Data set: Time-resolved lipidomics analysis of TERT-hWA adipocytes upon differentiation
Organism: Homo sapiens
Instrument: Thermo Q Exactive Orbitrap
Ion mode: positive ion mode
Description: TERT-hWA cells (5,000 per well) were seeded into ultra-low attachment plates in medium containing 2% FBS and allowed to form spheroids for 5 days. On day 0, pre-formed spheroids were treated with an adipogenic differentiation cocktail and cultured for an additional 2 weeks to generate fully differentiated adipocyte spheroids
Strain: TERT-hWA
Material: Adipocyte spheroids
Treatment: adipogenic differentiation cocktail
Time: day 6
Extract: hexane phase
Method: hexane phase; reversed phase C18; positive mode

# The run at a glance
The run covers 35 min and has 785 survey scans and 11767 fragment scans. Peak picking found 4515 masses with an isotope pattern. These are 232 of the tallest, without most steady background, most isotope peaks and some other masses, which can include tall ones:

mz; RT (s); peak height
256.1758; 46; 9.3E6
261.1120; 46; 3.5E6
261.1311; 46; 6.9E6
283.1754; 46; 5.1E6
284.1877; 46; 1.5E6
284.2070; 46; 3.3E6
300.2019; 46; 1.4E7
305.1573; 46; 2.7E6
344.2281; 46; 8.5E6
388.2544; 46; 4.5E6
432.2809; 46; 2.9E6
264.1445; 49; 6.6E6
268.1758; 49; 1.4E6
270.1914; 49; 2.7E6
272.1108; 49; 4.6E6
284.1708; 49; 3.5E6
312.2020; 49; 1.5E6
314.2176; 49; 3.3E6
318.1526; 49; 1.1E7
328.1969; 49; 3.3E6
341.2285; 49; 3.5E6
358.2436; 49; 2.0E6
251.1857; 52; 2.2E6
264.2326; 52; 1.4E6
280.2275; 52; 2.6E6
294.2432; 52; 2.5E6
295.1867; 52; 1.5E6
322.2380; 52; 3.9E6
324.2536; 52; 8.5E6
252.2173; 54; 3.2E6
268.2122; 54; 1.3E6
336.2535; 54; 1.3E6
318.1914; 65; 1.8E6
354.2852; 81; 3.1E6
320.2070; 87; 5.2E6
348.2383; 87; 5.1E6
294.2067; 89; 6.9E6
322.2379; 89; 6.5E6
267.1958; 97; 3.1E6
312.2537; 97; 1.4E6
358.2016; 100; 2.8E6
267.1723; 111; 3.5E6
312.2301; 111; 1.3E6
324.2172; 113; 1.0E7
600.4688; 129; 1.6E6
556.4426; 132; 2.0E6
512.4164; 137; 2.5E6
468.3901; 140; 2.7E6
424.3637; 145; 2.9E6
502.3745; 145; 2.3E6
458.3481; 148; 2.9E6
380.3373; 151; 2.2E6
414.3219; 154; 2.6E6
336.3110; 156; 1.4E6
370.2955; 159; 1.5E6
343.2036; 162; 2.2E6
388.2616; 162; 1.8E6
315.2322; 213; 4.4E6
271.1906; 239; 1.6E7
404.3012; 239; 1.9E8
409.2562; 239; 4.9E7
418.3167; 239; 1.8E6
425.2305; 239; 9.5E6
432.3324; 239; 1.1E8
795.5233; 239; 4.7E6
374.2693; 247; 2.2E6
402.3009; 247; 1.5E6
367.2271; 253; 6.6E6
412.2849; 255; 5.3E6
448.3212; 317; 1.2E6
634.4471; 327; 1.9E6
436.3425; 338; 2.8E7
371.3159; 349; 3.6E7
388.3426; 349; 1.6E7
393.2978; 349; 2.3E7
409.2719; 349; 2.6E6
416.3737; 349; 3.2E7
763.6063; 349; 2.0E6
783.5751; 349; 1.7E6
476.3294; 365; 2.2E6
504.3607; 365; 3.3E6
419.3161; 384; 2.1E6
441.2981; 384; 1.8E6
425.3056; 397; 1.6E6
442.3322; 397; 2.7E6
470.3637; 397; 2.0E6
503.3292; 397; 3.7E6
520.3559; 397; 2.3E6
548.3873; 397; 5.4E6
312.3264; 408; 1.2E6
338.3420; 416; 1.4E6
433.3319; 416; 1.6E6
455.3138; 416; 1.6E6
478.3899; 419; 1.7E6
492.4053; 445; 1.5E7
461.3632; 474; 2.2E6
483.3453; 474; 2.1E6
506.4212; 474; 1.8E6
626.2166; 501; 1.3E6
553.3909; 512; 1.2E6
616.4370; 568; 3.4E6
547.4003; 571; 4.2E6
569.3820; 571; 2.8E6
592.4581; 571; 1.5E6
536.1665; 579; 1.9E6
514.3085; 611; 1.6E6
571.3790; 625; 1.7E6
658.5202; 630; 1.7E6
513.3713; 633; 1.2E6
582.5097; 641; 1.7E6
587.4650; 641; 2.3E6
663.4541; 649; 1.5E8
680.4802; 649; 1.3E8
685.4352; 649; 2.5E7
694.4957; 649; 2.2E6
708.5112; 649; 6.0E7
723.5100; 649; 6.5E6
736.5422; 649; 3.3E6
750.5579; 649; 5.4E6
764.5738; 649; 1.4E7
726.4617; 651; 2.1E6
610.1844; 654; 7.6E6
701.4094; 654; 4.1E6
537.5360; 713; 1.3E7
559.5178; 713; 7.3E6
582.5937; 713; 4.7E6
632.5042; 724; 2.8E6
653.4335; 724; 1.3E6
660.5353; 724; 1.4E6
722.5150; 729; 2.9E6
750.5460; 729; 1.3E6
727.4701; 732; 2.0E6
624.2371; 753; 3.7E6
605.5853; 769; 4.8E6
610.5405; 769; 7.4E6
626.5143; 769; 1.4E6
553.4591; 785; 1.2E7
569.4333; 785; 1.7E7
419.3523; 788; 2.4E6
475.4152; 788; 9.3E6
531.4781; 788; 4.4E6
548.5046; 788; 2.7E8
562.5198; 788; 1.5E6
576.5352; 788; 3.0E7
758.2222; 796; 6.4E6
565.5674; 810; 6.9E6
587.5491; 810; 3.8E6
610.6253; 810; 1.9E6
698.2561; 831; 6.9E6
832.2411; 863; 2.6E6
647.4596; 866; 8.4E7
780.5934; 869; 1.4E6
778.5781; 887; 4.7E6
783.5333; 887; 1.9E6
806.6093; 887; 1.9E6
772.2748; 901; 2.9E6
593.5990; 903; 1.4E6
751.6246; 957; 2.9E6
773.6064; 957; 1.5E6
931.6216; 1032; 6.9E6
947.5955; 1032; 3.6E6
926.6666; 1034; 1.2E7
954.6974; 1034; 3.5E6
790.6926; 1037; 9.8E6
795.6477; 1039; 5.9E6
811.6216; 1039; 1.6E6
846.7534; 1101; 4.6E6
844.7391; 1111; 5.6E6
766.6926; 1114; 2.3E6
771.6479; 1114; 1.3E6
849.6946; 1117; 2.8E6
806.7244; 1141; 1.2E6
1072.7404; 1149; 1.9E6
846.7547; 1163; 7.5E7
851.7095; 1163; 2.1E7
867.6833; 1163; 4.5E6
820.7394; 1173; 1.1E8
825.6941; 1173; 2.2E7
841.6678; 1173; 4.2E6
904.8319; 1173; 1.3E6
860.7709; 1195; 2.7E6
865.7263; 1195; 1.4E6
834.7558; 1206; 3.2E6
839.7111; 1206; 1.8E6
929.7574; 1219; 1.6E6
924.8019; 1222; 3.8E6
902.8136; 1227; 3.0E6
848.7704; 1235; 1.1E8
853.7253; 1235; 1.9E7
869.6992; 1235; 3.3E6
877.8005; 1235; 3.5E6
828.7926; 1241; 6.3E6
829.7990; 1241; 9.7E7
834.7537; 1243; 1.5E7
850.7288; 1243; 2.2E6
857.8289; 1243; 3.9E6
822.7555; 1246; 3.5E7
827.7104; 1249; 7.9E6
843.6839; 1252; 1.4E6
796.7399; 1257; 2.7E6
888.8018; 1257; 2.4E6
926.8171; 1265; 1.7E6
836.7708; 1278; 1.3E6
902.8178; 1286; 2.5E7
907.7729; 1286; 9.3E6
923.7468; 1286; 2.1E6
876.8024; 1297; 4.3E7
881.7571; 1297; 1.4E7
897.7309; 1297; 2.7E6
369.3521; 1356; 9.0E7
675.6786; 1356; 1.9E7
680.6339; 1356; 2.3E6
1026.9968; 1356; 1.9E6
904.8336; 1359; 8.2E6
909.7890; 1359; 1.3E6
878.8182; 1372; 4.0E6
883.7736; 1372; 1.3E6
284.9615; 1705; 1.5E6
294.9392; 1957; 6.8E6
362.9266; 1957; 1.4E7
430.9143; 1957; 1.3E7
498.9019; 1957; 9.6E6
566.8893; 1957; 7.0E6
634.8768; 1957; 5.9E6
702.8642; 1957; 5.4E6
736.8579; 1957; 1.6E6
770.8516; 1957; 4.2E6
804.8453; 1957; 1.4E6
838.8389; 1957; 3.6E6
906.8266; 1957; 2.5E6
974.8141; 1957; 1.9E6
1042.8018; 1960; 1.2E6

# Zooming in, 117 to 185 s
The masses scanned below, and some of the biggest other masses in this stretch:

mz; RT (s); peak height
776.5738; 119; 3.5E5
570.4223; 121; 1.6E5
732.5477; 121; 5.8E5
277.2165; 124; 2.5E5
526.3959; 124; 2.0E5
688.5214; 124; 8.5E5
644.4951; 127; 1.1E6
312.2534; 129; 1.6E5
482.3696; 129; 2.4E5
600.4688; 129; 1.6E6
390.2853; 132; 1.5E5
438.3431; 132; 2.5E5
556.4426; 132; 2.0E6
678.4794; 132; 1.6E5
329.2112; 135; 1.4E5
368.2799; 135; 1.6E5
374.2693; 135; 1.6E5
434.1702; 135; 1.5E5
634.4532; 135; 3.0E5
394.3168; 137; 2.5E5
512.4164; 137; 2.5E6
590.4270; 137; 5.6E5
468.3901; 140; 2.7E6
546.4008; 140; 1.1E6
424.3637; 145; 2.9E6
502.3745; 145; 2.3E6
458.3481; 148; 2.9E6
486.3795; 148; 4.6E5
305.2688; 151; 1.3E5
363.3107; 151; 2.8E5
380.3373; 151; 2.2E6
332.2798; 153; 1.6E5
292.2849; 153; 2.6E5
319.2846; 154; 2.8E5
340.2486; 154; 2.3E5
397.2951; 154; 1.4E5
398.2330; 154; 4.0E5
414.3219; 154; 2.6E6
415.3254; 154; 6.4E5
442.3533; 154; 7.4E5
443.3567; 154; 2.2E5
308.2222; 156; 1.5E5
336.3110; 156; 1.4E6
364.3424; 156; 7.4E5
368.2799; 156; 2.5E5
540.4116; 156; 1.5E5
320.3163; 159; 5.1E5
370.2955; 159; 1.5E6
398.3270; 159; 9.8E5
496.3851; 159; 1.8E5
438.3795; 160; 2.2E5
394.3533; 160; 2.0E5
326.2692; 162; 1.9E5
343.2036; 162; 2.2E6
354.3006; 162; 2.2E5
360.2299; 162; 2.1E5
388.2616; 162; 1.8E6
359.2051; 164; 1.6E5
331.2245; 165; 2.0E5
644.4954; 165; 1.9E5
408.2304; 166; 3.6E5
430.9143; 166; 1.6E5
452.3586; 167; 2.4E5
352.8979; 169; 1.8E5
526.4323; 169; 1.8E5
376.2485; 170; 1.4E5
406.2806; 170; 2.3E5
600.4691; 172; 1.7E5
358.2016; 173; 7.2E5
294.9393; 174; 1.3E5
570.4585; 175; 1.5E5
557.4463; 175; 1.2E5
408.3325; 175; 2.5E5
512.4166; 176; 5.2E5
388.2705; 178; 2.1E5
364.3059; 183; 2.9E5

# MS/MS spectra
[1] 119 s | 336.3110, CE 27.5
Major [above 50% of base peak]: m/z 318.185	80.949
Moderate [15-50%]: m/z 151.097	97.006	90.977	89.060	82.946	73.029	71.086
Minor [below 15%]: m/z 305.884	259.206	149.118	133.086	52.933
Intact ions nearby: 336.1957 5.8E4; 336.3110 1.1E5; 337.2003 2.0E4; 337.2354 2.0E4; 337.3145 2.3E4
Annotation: Ion formula C18H42NO4+; adduct and structure open. The spectrum may be mixed.

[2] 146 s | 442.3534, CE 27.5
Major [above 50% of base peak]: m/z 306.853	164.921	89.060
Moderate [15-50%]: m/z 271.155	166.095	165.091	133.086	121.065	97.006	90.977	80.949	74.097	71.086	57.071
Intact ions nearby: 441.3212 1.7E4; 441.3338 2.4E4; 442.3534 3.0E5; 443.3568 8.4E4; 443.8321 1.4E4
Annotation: Ion C25H48NO5+, likely [M+NH4]+ of C25H44O5; structure open. Much of the strong signal is not assigned to this ion.

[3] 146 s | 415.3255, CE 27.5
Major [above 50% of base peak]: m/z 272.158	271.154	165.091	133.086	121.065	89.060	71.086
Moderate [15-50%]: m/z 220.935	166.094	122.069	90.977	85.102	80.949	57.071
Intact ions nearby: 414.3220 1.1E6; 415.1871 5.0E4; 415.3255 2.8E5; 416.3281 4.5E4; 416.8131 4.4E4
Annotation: Best ion formula, uncertain: C23H44NO5+. The selected precursor is its M+1 isotope peak.

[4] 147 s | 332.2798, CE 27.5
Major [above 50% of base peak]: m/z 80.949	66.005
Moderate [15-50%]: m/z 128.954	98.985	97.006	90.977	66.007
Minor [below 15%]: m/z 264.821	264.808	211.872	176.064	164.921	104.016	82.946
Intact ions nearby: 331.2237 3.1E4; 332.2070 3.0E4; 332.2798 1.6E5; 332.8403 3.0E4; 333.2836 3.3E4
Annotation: Best ion formula, uncertain: C18H38NO4+. This ion alone may not settle the call. Much of the strong signal is not assigned to this ion.

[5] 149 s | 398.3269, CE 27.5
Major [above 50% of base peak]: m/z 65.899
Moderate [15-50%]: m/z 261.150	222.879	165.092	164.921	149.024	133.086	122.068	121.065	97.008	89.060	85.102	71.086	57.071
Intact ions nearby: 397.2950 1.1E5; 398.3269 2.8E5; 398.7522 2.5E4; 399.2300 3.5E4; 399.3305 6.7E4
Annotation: Ion C23H44NO4+, likely [M+NH4]+ of C23H40O4; structure open. Much of the strong signal is not assigned to this ion.

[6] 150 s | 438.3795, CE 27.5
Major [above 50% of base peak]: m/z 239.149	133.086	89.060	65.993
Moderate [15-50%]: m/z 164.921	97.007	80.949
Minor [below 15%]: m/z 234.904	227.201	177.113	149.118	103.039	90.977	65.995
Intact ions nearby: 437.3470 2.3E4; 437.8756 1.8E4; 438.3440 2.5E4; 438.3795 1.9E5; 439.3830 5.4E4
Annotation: Ion C23H52NO6+, likely [M+NH4]+ of C23H48O6; structure open. Class: Organooxygen compounds.
Candidates for C23H48O6 [M+NH4]+, with the chance of each:
  2-[2-[2-[2-(2-tridecoxyethoxy)ethoxy]ethoxy]ethoxy]ethanol, CCCCCCCCCCCCCOCCOCCOCCOCCOCCO, p=15%
  CCCCCCCCCCCC(C)OCCOCCOCCOCCOCCO (in silico), p=8%
  other, p=77%
Peak assignments:
  103.039 C4H7O3+
  149.118 C7H17O3+
  227.201 C14H27O2+
  239.149 C10H23O6+

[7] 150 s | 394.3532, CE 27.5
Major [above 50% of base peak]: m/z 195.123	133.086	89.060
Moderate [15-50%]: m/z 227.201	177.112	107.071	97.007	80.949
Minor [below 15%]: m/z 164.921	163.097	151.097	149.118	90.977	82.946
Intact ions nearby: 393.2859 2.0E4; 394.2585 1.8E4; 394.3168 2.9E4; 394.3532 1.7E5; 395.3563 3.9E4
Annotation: Ion C21H48NO5+, likely [M+NH4]+ of C21H44O5; structure open. Class: Organooxygen compounds.
Candidates for C21H44O5 [M+NH4]+, with the chance of each:
  2-[2-[2-(2-tridecoxyethoxy)ethoxy]ethoxy]ethanol, CCCCCCCCCCCCCOCCOCCOCCOCCO, p=23%
  CCCCCCCCCCCC(C)OCCOCCOCCOCCO (in silico), p=4%
  other, p=73%
Peak assignments:
  107.071 C4H11O3+
  149.118 C7H17O3+
  151.097 C6H15O4+
  163.097 C7H15O4+
  195.123 C8H19O5+

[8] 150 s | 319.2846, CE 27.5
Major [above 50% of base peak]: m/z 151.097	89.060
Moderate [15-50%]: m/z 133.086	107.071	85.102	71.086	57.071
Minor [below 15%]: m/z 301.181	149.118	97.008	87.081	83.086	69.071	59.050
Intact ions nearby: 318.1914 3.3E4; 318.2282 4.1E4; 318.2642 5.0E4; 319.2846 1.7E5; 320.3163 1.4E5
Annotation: Ion C18H39O4+, likely [M+H]+ of C18H38O4; structure open. Class: Organooxygen compounds.
Peak assignments:
  57.071 C4H9+
  59.050 C3H7O+
  69.071 C5H9+
  71.086 C5H11+
  83.086 C6H11+
  85.102 C6H13+
  87.081 C5H11O+
  107.071 C4H11O3+
  149.118 C7H17O3+
  151.097 C6H15O4+

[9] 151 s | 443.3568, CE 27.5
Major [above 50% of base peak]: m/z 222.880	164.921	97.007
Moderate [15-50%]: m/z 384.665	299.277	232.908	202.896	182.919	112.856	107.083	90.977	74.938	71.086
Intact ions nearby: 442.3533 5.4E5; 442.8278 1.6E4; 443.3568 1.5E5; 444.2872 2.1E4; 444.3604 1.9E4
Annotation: Ion formula C25H48NO5+; adduct and structure open. The selected precursor is its M+1 isotope peak.

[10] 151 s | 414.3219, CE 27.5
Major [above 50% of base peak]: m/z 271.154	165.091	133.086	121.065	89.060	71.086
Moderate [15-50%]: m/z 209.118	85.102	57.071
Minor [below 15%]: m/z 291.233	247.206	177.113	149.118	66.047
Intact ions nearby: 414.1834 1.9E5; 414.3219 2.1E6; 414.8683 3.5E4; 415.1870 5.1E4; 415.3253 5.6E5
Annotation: Ion C23H44NO5+, likely [M+NH4]+ of C23H40O5; structure open.
Peak assignments:
  57.071 C4H9+
  71.086 C5H11+
  85.102 C6H13+
  121.065 C8H9O+
  149.118 C7H17O3+
  165.091 C10H13O2+
  209.118 C12H17O3+
  271.154 C14H23O5+

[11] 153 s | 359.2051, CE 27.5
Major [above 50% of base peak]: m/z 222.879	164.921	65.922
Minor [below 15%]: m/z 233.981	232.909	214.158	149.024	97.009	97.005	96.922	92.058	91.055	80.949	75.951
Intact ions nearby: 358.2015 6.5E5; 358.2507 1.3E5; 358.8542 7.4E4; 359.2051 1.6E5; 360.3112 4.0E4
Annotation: Best ion formula, uncertain: C21H28NO4+. The selected precursor is its M+1 isotope peak.

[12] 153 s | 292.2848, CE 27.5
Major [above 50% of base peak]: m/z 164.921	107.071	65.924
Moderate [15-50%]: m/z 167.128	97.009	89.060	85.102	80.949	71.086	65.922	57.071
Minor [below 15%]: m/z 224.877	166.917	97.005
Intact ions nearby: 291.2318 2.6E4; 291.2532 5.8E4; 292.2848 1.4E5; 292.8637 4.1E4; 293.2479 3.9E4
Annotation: Ion formula C16H38NO3+; adduct and structure open. A better scan would help confirm this. Much of the strong signal is not assigned to this ion.

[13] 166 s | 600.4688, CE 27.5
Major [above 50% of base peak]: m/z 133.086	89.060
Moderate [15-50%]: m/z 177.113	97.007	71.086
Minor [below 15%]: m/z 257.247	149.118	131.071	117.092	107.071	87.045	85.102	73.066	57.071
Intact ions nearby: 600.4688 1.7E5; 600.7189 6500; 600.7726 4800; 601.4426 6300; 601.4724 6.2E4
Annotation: Tentative: Polidocanol (C30H62O10, [M+NH4]+), CCCCCCCCCCCCOCCOCCOCCOCCOCCOCCOCCOCCOCCO, or a close isomer. Branching and double-bond position are not determined by this spectrum. (Organic oxygen compounds / Organooxygen compounds).
Peak assignments:
  57.071 C4H9+
  71.086 C5H11+
  73.066 C4H9O+
  85.102 C6H13+
  89.060 C4H9O2+
  117.092 C6H13O2+
  133.086 C6H13O3+
  177.113 C8H17O4+
  257.247 C16H33O2+

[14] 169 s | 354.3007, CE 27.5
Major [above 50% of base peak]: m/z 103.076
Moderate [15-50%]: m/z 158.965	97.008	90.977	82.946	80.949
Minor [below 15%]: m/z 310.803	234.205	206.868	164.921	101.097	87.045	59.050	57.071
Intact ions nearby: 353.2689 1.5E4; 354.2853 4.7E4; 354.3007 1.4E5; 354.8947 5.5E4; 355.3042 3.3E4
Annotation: Best ion formula, uncertain: C21H40NO3+. A better scan would help confirm this. Much of the strong signal is not assigned to this ion.

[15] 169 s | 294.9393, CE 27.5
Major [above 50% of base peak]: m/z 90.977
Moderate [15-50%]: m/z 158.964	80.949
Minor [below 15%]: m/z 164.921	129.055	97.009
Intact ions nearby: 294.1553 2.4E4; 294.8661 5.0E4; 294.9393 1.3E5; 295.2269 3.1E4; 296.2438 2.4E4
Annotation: Reads as salt cluster ion. The spectrum may be mixed.

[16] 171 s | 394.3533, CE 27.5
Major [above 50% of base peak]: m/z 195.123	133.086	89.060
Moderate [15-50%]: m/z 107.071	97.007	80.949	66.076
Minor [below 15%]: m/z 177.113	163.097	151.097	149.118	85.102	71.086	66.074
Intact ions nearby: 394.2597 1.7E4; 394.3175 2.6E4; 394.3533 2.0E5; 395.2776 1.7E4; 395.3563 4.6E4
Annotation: Ion C21H48NO5+, likely [M+NH4]+ of C21H44O5; structure open. Class: Organooxygen compounds.
Candidates for C21H44O5 [M+NH4]+, with the chance of each:
  2-[2-[2-(2-tridecoxyethoxy)ethoxy]ethoxy]ethanol, CCCCCCCCCCCCCOCCOCCOCCOCCO, p=26%
  CCCCCCCCCCCC(C)OCCOCCOCCOCCO (in silico), p=4%
  other, p=70%
Peak assignments:
  71.086 C5H11+
  85.102 C6H13+
  107.071 C4H11O3+
  149.118 C7H17O3+
  151.097 C6H15O4+
  163.097 C7H15O4+
  195.123 C8H19O5+

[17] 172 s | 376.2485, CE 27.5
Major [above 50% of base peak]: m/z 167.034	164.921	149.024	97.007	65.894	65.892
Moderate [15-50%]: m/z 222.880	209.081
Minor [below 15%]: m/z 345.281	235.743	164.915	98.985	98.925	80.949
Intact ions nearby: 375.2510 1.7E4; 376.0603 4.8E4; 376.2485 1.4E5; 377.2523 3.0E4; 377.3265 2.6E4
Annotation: Best ion formula, uncertain: C22H34NO4+. Much of the strong signal is not assigned to this ion.

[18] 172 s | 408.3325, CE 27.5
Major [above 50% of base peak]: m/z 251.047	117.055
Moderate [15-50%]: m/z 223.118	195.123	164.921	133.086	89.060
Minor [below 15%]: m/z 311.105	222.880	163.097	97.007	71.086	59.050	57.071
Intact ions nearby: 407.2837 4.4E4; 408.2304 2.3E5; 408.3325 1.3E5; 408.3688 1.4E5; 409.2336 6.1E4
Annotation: Ion C21H46NO6+, likely [M+NH4]+ of C21H42O6; structure open. Class: Carboxylic acids and derivatives. The spectrum may be mixed.
Candidates for C21H42O6 [M+NH4]+, with the chance of each:
  methyl 2-[2-[2-(2-dodecoxyethoxy)ethoxy]ethoxy]acetate, CCCCCCCCCCCCOCCOCCOCCOCC(=O)OC, p=43%
  other, p=57%
Peak assignments:
  57.071 C4H9+
  59.050 C3H7O+
  71.086 C5H11+
  117.055 C5H9O3+
  163.097 C7H15O4+
  195.123 C8H19O5+
  223.118 C9H19O6+

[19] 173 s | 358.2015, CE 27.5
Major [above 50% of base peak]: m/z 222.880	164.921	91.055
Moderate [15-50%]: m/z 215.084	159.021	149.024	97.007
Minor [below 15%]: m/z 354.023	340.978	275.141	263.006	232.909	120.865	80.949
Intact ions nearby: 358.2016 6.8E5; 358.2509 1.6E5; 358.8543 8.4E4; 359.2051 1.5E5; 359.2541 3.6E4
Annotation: Best ion formula, uncertain: C21H28NO4+. The call may need more than this one scan. Much of the strong signal is not assigned to this ion.

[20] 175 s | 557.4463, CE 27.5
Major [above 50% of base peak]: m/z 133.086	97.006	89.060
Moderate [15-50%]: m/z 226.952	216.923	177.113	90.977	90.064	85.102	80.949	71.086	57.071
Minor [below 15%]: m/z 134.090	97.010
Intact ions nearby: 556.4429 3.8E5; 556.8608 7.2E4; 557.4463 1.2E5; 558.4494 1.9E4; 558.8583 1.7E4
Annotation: Tentatively Octaethylene glycol monododecyl ether, CCCCCCCCCCCCOCCOCCOCCOCCOCCOCCOCCOCCO or a related isomer (C28H58O9, [M+NH4]+). Class: Organooxygen compounds. The selected precursor is its M+1 isotope peak.

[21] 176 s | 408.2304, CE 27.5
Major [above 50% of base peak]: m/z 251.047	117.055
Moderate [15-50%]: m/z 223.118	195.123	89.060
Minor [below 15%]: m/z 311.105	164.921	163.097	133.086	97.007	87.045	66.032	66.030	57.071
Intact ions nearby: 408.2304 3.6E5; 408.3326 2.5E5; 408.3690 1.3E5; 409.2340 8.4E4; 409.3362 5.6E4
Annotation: Fragments with one fitting formula: 163.097 C7H15O4+, 133.086 C6H13O3+, 117.055 C5H9O3+, 89.060 C4H9O2+, 87.045 C4H7O2+. Often a marker: 89.060 (polyethylene glycol unit); isomers are possible. The spectrum may be mixed.

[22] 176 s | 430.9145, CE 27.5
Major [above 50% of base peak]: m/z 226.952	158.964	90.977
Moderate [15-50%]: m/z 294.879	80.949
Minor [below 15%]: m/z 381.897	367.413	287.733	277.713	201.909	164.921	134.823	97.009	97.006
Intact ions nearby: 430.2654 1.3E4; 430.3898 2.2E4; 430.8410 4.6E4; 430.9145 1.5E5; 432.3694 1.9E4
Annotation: Reads as salt cluster ion.

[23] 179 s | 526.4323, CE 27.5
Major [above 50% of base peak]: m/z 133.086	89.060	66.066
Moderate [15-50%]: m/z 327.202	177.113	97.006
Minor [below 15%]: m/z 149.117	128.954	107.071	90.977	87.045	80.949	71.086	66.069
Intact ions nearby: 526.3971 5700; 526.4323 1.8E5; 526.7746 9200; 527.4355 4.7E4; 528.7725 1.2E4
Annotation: Ion C27H60NO8+, likely [M+NH4]+ of C27H56O8; structure open. Class: Organooxygen compounds.
Candidates for C27H56O8 [M+NH4]+, with the chance of each:
  CCCCCCCCCCCCCOCCOCCOCCOCCOCCOCCOCCO, p=27%
  CC(C)CCCCCCCCCCOCCOCCOCCOCCOCCOCCOCCO, p=7%
  CCCCCCCCCCCC(C)OCCOCCOCCOCCOCCOCCOCCO (in silico), p=4%
  other, p=62%
Peak assignments:
  71.086 C5H11+
  87.045 C4H7O2+
  107.071 C4H11O3+
  149.117 C7H17O3+
  327.202 C14H31O8+

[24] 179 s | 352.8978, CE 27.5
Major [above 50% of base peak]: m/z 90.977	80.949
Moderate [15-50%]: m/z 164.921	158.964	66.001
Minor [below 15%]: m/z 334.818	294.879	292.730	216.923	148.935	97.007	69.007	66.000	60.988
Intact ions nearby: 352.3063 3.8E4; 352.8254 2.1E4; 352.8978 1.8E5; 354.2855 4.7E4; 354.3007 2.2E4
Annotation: Reads as inorganic or metal-containing ion.

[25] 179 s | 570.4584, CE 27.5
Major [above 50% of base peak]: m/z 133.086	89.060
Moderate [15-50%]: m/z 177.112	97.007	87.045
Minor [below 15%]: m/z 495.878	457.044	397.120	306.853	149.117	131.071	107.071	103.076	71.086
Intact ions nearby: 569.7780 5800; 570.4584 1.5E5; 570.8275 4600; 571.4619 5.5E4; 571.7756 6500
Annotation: Ion C29H64NO9+, likely [M+NH4]+ of C29H60O9; structure open. Class: Organooxygen compounds.
Candidates for C29H60O9 [M+NH4]+, with the chance of each:
  CCCCCCCCCCCCCOCCOCCOCCOCCOCCOCCOCCOCCO, p=18%
  CCCCCCCCCCCC(C)OCCOCCOCCOCCOCCOCCOCCOCCO, p=10%
  CCCCCCCCCCOCCOCCOCCOCCOCCOCCOCCOCCOC(C)C, p=5%
  CC(C)CCCCCCCCCCOCCOCCOCCOCCOCCOCCOCCOCCO, p=3%
  other, p=64%
Peak assignments:
  71.086 C5H11+
  87.045 C4H7O2+
  89.060 C4H9O2+
  103.076 C5H11O2+
  107.071 C4H11O3+
  131.071 C6H11O3+
  133.086 C6H13O3+
  149.117 C7H17O3+
  177.112 C8H17O4+

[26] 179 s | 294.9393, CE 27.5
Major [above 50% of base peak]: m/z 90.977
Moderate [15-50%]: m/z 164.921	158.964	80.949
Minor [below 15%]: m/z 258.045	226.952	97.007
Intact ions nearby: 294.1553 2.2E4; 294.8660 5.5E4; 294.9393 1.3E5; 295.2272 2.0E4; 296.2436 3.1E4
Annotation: Reads as salt cluster ion. The spectrum may be mixed.

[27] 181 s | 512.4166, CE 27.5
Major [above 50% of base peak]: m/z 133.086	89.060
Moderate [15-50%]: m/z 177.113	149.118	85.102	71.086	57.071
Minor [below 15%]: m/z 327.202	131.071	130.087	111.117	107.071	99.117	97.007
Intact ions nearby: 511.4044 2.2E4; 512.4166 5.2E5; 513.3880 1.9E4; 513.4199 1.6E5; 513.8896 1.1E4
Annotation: Ion C26H58NO8+, likely [M+NH4]+ of C26H54O8; structure open. Class: Organooxygen compounds.
Candidates for C26H54O8 [M+NH4]+, with the chance of each:
  Dodecylheptaglycol, CCCCCCCCCCCCOCCOCCOCCOCCOCCOCCOCCO, p=53%
  other, p=47%
Peak assignments:
  57.071 C4H9+
  71.086 C5H11+
  85.102 C6H13+
  89.060 C4H9O2+
  99.117 C7H15+
  107.071 C4H11O3+
  131.071 C6H11O3+
  133.086 C6H13O3+
  149.118 C7H17O3+
  177.113 C8H17O4+
  327.202 C14H31O8+

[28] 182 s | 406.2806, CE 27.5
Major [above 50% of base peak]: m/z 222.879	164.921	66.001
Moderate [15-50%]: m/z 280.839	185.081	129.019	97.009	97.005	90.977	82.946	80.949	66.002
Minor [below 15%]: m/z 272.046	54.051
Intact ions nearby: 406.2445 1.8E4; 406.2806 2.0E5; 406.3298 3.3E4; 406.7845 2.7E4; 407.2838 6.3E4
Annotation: Best ion formula, uncertain: C20H40NO7+. The call may need more than this one scan. Much of the strong signal is not assigned to this ion.

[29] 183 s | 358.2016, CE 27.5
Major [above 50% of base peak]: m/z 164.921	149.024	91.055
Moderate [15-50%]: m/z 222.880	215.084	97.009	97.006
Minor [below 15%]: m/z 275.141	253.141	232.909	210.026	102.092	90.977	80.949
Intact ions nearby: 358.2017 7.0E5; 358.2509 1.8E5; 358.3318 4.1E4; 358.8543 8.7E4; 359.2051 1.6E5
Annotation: Best ion formula, uncertain: C21H28NO4+. The call may need more than this one scan. Much of the strong signal is not assigned to this ion.

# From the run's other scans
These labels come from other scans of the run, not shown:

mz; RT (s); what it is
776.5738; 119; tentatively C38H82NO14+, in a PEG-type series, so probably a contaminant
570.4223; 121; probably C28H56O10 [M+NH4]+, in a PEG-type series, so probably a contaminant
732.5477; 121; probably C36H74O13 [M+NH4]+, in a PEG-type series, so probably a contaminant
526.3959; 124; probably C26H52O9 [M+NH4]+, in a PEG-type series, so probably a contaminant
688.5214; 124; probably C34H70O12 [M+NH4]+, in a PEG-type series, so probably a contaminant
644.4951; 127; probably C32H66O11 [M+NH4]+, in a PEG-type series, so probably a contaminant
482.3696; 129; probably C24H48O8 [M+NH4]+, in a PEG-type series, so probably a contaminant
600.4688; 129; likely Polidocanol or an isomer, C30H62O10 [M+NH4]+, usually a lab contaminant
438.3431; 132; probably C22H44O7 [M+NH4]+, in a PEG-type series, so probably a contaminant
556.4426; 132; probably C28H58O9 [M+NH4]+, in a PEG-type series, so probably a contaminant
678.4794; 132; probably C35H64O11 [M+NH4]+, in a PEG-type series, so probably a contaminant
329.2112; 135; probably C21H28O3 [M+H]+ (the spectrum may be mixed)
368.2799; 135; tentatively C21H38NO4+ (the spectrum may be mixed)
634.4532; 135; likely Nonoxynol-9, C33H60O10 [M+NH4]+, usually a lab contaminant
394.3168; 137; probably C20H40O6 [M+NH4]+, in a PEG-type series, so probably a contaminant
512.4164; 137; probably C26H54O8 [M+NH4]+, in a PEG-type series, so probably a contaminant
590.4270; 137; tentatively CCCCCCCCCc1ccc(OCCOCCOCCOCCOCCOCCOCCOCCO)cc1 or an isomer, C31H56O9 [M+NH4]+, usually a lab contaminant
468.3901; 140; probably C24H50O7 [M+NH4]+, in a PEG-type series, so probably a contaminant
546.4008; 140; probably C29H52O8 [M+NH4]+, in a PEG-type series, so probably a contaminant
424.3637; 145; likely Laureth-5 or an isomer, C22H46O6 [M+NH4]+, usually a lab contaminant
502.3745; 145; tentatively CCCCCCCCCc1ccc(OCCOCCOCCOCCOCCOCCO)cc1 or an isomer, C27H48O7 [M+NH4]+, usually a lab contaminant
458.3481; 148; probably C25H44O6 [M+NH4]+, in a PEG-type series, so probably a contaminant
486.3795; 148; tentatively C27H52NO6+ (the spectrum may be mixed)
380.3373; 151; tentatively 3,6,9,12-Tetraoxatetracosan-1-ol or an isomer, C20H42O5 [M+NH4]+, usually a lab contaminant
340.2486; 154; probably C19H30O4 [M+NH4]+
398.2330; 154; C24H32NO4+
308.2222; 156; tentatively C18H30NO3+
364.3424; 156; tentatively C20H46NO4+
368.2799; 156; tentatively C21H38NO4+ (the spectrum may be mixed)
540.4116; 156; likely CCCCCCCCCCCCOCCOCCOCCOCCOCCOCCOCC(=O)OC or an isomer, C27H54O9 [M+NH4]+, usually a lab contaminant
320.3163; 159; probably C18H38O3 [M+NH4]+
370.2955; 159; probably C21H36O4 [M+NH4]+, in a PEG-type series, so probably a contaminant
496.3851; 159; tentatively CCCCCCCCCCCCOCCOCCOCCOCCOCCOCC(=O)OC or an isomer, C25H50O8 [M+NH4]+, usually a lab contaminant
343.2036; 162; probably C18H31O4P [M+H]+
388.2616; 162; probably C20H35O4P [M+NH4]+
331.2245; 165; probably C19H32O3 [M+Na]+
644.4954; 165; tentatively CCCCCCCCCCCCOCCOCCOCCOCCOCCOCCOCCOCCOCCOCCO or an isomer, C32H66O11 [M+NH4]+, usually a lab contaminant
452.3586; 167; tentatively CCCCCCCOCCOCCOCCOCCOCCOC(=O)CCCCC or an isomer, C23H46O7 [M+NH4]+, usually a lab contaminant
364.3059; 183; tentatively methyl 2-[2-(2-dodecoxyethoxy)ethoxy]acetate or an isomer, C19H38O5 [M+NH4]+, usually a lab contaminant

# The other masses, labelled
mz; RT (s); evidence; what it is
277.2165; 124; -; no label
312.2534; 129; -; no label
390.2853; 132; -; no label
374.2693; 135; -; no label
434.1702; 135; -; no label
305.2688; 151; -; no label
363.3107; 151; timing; probably [M+H]+ of the molecule that gives 380.3373 (tentatively 3,6,9,12-Tetraoxatetracosan-1-ol or an isomer), usually a lab contaminant
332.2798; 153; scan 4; tentatively C18H38NO4+ (the spectrum may be mixed)
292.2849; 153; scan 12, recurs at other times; probably C16H38NO3+ (the spectrum may be mixed) (perhaps background, or a peak's tail)
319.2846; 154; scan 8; probably C18H38O4 [M+H]+
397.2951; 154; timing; probably [M+H]+ of the molecule that gives 414.3219 (C23H40O5), in a PEG-type series, so probably a contaminant
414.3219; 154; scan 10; probably C23H40O5 [M+NH4]+, in a PEG-type series, so probably a contaminant
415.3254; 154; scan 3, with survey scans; probably an isotope peak of 414.3219
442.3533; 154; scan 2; probably C25H44O5 [M+NH4]+ (the spectrum may be mixed)
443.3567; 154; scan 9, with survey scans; probably an isotope peak of 442.3533
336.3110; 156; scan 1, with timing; probably [M+NH4]+ of the molecule that gives 319.2846 (C18H38O4)
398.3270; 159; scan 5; probably C23H40O4 [M+NH4]+ (the spectrum may be mixed)
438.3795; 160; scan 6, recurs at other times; probably C23H48O6 [M+NH4]+ (perhaps background, or a peak's tail)
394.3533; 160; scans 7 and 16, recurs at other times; probably C21H44O5 [M+NH4]+ (perhaps background, or a peak's tail)
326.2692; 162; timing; probably [M+NH4]+ of the molecule that gives 331.2245 (C19H32O3)
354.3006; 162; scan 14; tentatively C21H40NO3+ (the spectrum may be mixed)
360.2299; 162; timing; probably [M+NH4]+ of the molecule that gives 343.2036 (C18H31O4P)
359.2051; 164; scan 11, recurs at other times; perhaps an isotope peak of C21H28NO4+ (perhaps background, or a peak's tail)
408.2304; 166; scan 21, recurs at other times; no label (perhaps background, or a peak's tail)
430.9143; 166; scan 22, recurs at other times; probably a salt cluster ion (perhaps background, or a peak's tail)
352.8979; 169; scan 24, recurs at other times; probably an inorganic or metal-containing ion (perhaps background, or a peak's tail)
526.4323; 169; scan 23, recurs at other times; probably C27H56O8 [M+NH4]+ (perhaps background, or a peak's tail)
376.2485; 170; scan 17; tentatively C22H34NO4+ (the spectrum may be mixed)
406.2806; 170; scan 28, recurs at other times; tentatively C20H40NO7+ (the spectrum may be mixed) (perhaps background, or a peak's tail)
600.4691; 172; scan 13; tentatively Polidocanol or an isomer, C30H62O10 [M+NH4]+, usually a lab contaminant
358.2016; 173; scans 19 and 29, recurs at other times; tentatively C21H28NO4+ (the spectrum may be mixed) (perhaps background, or a peak's tail)
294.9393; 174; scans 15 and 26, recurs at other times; probably a salt cluster ion (perhaps background, or a peak's tail)
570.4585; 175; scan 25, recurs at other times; probably C29H60O9 [M+NH4]+ (perhaps background, or a peak's tail)
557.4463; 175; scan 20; perhaps an isotope peak of C28H62NO9+
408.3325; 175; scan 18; probably C21H42O6 [M+NH4]+ (the spectrum may be mixed), in a PEG-type series, so probably a contaminant
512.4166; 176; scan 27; probably C26H54O8 [M+NH4]+
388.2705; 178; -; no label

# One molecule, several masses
- At 151 s, 2 masses probably come from one molecule, tentatively 3,6,9,12-Tetraoxatetracosan-1-ol or an isomer (C20H42O5), usually a lab contaminant: 380.3373 [M+NH4]+ and 363.3107 [M+H]+.
- At 154 s, 2 masses probably come from one molecule, C23H40O5, in a PEG-type series, so probably a contaminant: 414.3219 [M+NH4]+ and 397.2951 [M+H]+.
- At 154 s, 2 masses probably come from one molecule, C18H38O4: 319.2846 [M+H]+ and 336.3110 [M+NH4]+.
- At 162 s, 2 masses probably come from one molecule, C18H31O4P: 343.2036 [M+H]+ and 360.2299 [M+NH4]+.
- At 165 s, 2 masses probably come from one molecule, C19H32O3: 331.2245 [M+Na]+ and 326.2692 [M+NH4]+.